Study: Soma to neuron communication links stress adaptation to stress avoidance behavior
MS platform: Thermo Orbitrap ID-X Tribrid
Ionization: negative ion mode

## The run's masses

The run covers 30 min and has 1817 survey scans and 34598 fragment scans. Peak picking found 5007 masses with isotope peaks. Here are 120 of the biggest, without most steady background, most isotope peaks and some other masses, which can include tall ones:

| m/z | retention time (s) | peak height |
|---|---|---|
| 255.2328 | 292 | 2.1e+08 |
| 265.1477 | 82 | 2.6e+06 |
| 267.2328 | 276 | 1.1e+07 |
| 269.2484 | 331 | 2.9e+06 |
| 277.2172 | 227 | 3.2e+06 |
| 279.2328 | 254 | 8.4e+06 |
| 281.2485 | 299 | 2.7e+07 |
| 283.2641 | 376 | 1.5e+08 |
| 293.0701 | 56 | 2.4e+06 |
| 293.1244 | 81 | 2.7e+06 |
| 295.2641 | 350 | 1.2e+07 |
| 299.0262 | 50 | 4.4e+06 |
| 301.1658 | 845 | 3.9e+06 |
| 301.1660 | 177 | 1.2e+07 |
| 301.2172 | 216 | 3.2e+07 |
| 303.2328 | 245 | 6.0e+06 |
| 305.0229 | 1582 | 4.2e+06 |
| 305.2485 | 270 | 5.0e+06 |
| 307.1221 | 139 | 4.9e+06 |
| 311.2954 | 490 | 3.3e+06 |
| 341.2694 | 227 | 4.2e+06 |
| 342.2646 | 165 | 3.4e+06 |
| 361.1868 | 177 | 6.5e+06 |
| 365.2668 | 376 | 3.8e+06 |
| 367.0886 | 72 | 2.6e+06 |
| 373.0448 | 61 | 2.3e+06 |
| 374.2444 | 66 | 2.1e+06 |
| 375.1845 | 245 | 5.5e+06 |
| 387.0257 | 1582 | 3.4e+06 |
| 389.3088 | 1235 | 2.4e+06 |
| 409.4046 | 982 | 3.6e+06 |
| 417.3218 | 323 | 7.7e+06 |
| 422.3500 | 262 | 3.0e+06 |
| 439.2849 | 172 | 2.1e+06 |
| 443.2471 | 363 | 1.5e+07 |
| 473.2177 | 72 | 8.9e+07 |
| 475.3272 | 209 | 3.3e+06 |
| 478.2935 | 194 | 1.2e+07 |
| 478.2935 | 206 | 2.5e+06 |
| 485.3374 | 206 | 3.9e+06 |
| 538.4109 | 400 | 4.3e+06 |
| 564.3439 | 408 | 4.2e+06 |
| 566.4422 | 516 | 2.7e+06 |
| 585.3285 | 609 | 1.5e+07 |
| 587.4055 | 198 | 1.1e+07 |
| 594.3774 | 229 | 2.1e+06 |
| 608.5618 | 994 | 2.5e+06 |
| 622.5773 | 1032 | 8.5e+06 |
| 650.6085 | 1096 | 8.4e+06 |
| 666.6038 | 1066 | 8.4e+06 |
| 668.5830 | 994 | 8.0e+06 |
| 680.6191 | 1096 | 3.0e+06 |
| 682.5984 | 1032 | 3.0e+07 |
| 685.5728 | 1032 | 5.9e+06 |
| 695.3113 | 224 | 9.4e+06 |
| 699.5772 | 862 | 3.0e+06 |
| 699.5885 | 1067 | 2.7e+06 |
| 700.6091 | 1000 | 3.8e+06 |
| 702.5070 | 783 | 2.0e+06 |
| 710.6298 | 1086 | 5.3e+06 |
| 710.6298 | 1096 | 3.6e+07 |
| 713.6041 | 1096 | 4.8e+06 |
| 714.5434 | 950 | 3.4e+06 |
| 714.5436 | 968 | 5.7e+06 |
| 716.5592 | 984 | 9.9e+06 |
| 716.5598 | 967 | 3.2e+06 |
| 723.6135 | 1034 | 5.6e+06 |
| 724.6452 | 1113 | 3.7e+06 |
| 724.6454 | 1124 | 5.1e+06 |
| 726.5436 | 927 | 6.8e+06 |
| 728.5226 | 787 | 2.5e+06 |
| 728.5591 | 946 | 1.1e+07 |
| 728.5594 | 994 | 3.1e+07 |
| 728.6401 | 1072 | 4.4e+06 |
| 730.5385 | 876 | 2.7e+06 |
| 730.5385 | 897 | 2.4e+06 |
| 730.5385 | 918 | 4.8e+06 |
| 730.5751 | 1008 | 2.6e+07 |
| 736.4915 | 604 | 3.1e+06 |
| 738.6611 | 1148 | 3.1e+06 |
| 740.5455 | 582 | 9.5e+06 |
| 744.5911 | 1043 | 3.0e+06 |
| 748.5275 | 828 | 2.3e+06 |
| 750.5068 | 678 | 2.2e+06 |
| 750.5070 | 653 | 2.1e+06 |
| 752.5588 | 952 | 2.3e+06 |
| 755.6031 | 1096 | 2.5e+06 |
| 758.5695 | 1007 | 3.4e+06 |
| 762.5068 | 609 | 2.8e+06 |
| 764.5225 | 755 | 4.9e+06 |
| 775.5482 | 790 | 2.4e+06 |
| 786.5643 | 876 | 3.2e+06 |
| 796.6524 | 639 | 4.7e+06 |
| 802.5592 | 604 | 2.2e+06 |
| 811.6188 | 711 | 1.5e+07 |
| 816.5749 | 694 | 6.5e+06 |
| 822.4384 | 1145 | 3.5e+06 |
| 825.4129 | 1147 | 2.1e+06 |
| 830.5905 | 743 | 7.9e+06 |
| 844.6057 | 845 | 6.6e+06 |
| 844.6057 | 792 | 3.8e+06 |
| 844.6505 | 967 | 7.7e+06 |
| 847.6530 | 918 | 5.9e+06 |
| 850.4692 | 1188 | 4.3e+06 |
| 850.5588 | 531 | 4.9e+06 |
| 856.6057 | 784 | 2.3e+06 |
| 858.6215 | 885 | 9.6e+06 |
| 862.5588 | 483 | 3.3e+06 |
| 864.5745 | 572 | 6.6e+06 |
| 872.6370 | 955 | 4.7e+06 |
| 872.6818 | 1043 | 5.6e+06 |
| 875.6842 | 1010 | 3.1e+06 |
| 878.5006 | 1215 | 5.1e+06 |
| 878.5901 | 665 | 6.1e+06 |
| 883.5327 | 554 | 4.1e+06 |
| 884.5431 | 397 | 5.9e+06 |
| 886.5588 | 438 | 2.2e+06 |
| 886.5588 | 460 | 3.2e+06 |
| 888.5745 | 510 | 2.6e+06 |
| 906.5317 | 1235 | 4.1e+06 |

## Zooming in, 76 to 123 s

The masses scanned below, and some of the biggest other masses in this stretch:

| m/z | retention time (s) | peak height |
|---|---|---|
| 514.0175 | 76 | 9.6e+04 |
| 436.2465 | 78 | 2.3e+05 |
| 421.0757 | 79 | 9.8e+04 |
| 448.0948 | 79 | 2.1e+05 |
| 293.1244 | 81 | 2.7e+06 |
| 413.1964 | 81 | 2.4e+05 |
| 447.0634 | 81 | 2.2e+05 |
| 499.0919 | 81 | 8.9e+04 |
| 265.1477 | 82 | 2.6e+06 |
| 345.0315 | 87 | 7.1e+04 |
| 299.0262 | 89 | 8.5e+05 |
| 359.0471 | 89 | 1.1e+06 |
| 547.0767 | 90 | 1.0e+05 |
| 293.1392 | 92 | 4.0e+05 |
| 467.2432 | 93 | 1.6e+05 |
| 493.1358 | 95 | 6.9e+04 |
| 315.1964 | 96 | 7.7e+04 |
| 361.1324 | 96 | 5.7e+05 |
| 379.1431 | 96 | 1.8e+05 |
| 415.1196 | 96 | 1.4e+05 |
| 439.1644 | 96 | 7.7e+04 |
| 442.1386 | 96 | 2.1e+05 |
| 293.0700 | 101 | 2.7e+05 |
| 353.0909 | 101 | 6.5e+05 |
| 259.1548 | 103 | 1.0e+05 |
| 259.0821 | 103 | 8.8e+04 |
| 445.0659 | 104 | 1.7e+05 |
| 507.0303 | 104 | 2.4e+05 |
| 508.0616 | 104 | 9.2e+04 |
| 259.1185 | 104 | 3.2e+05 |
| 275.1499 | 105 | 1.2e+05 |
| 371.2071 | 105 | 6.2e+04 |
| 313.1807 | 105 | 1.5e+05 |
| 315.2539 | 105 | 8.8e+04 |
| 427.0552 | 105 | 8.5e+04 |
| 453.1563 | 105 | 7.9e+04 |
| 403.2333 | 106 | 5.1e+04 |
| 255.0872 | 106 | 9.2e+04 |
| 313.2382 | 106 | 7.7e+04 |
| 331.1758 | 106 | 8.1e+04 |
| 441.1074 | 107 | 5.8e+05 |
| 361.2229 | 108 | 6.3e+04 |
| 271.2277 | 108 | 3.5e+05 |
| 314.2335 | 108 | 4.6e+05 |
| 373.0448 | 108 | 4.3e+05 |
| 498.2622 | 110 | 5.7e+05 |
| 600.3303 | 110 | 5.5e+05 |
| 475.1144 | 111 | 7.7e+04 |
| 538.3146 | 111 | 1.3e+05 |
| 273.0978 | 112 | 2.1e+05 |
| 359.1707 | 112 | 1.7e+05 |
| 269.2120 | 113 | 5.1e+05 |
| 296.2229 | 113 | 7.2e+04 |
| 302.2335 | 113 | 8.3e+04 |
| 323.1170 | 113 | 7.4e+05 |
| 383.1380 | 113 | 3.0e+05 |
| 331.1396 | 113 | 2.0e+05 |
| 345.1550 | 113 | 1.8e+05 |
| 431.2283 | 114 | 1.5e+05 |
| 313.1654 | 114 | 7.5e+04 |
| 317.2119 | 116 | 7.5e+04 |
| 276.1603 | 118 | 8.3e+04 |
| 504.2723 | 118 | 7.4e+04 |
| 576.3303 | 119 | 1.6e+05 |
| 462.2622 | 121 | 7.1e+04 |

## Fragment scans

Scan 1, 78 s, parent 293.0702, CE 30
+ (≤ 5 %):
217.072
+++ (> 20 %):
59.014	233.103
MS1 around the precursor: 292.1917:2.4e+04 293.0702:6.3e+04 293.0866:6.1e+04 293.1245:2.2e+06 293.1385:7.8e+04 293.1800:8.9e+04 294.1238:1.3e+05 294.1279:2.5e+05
Ranked ion formulas (unconfirmed): C11H17O7S- 0.36. The spectrum may be mixed.

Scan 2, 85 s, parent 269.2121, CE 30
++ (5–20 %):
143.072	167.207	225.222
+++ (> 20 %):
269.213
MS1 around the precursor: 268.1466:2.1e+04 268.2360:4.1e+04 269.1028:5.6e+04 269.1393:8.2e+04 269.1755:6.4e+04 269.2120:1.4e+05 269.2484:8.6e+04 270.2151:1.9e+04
The ion is C16H29O3-. Confidence 0.90.
Peak formulas, by exact mass:
143.072: C7H11O3-
225.222: C15H29O-
269.213: C16H29O3- precursor
Chance of each structure for C16H30O3 [M-H]-:
3-oxopalmitic acid, CCCCCCCCCCCCCC(=O)CC(=O)O, p=0.17
not listed, p=0.83

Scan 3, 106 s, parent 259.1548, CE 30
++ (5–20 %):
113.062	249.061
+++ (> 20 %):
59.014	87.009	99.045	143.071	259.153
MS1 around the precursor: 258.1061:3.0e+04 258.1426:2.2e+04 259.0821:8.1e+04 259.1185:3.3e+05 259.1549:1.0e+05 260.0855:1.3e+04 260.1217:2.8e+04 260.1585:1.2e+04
The ion is C13H23O5-. Confidence 1.00.
Peak formulas, by exact mass:
59.014: C2H3O2-
87.009: C3H3O3-
99.045: C5H7O2-
113.062: C6H9O2-
143.071: C7H11O3-
259.153: C13H23O5- precursor

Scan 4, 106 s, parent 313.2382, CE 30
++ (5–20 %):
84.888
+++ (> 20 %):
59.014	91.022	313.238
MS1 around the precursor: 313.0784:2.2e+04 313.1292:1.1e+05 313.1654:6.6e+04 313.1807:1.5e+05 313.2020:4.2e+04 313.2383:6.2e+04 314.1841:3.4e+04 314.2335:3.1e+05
The ion is C18H33O4-. Confidence 0.94.
Peak formulas, by exact mass:
59.014: C2H3O2-
313.238: C18H33O4- precursor

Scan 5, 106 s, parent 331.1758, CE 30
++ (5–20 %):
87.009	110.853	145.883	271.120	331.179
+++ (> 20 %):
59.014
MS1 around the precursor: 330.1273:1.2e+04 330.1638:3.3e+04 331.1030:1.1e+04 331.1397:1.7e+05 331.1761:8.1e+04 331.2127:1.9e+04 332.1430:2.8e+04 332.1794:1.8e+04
The ion is C16H27O7-. Confidence 0.98.
Peak formulas, by exact mass:
59.014: C2H3O2-
87.009: C3H3O3-
271.120: C13H19O6-
331.179: C16H27O7- precursor

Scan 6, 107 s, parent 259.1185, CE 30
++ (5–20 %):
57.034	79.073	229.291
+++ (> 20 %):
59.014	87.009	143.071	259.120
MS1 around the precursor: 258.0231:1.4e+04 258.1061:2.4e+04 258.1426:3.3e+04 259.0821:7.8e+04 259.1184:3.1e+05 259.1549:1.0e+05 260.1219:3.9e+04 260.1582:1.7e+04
The ion is C12H19O6-. Confidence 0.99.
Peak formulas, by exact mass:
57.034: C3H5O-
59.014: C2H3O2-
87.009: C3H3O3-
143.071: C7H11O3-
259.120: C12H19O6- precursor

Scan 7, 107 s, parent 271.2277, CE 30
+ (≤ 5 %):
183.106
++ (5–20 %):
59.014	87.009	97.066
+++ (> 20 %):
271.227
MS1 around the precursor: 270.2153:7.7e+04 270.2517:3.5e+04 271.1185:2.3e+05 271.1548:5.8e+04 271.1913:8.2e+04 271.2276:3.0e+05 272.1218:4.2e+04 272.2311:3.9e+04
The ion is C16H31O3-. Confidence 0.94.
Peak formulas, by exact mass:
59.014: C2H3O2-
87.009: C3H3O3-
97.066: C6H9O-
271.227: C16H31O3- precursor

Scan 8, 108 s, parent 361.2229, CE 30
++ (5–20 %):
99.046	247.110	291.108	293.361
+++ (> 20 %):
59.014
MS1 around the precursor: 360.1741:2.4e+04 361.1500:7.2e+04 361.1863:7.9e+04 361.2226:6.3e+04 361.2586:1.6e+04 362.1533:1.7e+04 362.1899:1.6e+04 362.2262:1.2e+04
The ion is C18H33O7-. Confidence 0.94.
Peak formulas, by exact mass:
59.014: C2H3O2-
99.046: C5H7O2-

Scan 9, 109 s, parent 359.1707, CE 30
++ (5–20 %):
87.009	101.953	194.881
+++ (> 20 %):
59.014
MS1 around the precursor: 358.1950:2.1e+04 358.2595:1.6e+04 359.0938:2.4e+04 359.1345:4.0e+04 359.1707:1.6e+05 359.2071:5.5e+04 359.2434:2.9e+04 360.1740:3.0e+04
The ion is C17H27O8-. Confidence 0.91.
Peak formulas, by exact mass:
59.014: C2H3O2-
87.009: C3H3O3-

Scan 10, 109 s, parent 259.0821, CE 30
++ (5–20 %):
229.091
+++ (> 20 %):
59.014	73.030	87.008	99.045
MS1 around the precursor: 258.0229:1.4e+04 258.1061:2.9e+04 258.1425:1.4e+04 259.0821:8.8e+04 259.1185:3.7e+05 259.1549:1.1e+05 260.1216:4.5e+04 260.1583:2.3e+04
The ion is C11H15O7-. Confidence 0.99.
Peak formulas, by exact mass:
59.014: C2H3O2-
73.030: C3H5O2-
87.008: C3H3O3-
99.045: C5H7O2-

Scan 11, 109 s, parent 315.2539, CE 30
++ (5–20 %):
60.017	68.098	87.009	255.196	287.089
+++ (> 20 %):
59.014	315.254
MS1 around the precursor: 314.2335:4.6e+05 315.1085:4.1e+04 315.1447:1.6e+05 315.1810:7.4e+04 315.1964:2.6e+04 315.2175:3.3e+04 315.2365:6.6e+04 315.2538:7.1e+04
The ion is C18H35O4-. Confidence 0.98.
Peak formulas, by exact mass:
59.014: C2H3O2-
87.009: C3H3O3-
255.196: C15H27O3-
315.254: C18H35O4- precursor

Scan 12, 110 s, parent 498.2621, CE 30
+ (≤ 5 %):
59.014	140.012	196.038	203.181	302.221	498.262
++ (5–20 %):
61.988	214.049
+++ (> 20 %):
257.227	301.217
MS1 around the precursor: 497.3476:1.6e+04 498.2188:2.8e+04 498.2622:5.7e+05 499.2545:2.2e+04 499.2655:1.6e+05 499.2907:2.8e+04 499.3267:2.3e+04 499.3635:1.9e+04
[M-H]- of LPE 20:5, C25H42NO7P (rule-based lipid annotation).
Peak formulas, by exact mass:
196.038: C5H11NO5P-
203.181: C15H23-
214.049: C5H13NO6P-
257.227: C19H29-
301.217: C20H29O2-
498.262: C25H41NO7P- precursor

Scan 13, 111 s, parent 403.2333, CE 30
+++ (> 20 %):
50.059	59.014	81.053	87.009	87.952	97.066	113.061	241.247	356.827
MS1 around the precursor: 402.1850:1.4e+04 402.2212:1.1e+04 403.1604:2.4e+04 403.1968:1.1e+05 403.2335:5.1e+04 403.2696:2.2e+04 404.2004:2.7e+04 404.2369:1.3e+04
The ion is C20H35O8-. Confidence 0.98.
Peak formulas, by exact mass:
59.014: C2H3O2-
87.009: C3H3O3-
97.066: C6H9O-
113.061: C6H9O2-

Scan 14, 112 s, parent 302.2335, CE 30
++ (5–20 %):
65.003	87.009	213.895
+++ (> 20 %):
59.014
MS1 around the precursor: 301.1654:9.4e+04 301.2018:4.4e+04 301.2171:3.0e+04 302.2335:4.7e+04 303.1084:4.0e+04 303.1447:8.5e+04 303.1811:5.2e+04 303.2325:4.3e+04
The ion is C16H32NO4-. Confidence 0.93.
Peak formulas, by exact mass:
59.014: C2H3O2-
65.003: C4HO-
87.009: C3H3O3-

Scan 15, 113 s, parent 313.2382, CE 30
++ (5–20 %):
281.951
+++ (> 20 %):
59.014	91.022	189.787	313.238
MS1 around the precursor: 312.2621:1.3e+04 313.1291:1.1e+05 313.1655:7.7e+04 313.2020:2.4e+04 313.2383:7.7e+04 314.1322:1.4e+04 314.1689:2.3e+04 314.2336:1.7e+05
The ion is C18H33O4-. Confidence 0.92.
Peak formulas, by exact mass:
59.014: C2H3O2-
313.238: C18H33O4- precursor

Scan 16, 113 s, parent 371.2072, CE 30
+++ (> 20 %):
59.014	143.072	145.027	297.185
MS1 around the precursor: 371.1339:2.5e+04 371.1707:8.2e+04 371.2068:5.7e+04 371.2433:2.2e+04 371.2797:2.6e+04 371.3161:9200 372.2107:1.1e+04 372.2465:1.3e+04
The ion is C19H31O7-. Confidence 0.91.
Peak formulas, by exact mass:
59.014: C2H3O2-
143.072: C7H11O3-

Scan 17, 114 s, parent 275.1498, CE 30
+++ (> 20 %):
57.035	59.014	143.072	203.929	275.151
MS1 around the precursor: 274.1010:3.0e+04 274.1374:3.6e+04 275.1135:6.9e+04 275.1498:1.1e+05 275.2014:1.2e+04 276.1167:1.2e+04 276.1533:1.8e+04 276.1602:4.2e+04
The ion is C13H23O6-. Confidence 0.91.
Peak formulas, by exact mass:
57.035: C3H5O-
59.014: C2H3O2-
143.072: C7H11O3-
275.151: C13H23O6- precursor

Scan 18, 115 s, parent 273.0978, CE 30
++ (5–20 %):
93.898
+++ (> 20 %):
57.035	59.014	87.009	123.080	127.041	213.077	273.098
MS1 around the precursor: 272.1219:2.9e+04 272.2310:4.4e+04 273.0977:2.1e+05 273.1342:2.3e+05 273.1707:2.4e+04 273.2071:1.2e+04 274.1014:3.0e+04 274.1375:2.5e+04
The ion is C12H17O7-. Confidence 0.99.
Peak formulas, by exact mass:
57.035: C3H5O-
59.014: C2H3O2-
87.009: C3H3O3-
127.041: C6H7O3-
213.077: C10H13O5-
273.098: C12H17O7- precursor

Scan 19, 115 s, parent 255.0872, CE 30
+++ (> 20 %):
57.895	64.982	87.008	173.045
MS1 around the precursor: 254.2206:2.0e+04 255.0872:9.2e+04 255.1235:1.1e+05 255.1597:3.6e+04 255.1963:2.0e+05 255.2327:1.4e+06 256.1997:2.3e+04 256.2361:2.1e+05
The ion is C12H15O6-. Confidence 0.94.
Peak formulas, by exact mass:
87.008: C3H3O3-
173.045: C7H9O5-

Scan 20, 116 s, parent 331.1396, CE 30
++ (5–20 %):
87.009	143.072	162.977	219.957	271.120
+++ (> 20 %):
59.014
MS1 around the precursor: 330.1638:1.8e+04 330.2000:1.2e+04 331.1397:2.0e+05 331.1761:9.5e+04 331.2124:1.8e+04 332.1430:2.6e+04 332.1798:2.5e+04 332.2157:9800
The ion is C15H23O8-. Confidence 0.99.
Peak formulas, by exact mass:
59.014: C2H3O2-
87.009: C3H3O3-
143.072: C7H11O3-

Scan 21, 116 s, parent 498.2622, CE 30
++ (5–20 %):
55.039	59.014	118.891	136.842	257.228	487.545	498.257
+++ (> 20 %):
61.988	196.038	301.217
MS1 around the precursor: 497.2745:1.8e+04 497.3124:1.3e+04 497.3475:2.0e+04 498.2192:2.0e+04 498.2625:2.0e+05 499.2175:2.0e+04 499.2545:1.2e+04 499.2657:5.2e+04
Lipid: LPE 20:5 (C25H42NO7P, [M-H]-). The chain is known only by its carbons and double bonds.
Peak formulas, by exact mass:
59.014: C2H3O2-
196.038: C5H11NO5P-
257.228: C19H29-
301.217: C20H29O2-

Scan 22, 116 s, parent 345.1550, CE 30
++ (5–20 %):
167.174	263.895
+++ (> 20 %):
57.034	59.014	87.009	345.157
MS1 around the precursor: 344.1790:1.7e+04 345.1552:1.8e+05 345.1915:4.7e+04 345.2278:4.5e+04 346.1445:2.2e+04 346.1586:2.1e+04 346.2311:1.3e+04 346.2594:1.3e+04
The ion is C16H25O8-. Confidence 0.93.
Peak formulas, by exact mass:
57.034: C3H5O-
59.014: C2H3O2-
87.009: C3H3O3-
345.157: C16H25O8- precursor

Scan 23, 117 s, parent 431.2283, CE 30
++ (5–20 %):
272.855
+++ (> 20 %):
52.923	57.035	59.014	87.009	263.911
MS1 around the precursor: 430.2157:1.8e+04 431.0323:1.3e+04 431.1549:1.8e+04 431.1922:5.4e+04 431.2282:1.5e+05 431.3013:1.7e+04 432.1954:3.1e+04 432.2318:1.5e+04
The ion is C21H35O9-. Confidence 1.00.
Peak formulas, by exact mass:
57.035: C3H5O-
59.014: C2H3O2-
87.009: C3H3O3-

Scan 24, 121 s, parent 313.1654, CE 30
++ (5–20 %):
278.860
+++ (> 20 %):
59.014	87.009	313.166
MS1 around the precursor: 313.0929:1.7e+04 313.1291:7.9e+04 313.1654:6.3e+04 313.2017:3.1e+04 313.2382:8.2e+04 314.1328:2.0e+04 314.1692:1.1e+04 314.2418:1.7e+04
The ion is C16H25O6-. Confidence 0.90.
Peak formulas, by exact mass:
59.014: C2H3O2-
87.009: C3H3O3-
313.166: C16H25O6- precursor

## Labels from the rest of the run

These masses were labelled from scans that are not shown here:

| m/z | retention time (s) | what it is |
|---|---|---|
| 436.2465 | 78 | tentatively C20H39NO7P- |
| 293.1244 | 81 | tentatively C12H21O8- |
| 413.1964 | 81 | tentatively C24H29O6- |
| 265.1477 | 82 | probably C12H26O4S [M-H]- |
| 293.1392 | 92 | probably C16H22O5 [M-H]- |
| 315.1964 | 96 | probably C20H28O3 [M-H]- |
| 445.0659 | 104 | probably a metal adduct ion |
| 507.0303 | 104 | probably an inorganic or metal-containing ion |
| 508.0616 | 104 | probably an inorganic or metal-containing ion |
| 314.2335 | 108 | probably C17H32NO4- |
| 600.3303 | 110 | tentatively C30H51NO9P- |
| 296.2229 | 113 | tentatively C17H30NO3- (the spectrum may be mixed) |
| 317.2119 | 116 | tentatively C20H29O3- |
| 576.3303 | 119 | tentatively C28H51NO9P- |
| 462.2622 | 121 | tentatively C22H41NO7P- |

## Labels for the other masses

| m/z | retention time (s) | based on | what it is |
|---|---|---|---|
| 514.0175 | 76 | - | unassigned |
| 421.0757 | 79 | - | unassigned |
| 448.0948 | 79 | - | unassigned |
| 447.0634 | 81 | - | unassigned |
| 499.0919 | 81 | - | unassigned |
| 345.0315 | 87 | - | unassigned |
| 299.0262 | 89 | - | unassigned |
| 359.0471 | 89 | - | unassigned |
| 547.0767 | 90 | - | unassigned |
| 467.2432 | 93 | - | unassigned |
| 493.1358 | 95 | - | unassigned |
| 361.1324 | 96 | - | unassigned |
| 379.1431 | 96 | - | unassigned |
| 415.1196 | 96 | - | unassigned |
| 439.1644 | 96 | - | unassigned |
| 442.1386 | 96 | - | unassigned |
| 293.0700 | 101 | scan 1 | unassigned |
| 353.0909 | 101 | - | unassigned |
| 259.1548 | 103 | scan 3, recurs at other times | C13H23O5- (perhaps background, or a peak's tail) |
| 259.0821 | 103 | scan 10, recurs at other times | C11H15O7- (perhaps background, or a peak's tail) |
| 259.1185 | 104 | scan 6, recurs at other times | C12H19O6- (perhaps background, or a peak's tail) |
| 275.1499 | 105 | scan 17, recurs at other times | C13H23O6- (perhaps background, or a peak's tail) |
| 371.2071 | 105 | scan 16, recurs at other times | C19H31O7- (perhaps background, or a peak's tail) |
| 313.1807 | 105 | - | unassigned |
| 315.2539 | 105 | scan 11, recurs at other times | C18H35O4- (perhaps background, or a peak's tail) |
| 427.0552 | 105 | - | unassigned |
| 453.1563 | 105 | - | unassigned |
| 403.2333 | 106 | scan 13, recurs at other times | C20H35O8- (perhaps background, or a peak's tail) |
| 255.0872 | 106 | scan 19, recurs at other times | C12H15O6- (perhaps background, or a peak's tail) |
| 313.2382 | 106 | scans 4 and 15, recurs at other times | C18H33O4- (perhaps background, or a peak's tail) |
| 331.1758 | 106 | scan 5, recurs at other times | C16H27O7- (perhaps background, or a peak's tail) |
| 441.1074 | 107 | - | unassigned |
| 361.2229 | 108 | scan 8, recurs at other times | C18H33O7- (perhaps background, or a peak's tail) |
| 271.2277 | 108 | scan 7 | C16H31O3- |
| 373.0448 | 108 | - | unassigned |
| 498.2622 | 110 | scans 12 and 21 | LPE 20:5, C25H42NO7P [M-H]- |
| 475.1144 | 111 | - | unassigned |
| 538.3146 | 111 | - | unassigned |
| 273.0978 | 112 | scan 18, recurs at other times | C12H17O7- (perhaps background, or a peak's tail) |
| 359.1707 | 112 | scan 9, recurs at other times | C17H27O8- (perhaps background, or a peak's tail) |
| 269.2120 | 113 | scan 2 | C16H29O3- |
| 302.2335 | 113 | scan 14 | C16H32NO4- |
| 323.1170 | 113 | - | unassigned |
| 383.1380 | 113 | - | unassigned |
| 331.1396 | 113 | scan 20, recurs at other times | C15H23O8- (perhaps background, or a peak's tail) |
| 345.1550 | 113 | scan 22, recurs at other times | C16H25O8- (perhaps background, or a peak's tail) |
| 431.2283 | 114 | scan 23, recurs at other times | C21H35O9- (perhaps background, or a peak's tail) |
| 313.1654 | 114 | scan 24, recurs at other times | C16H25O6- (perhaps background, or a peak's tail) |
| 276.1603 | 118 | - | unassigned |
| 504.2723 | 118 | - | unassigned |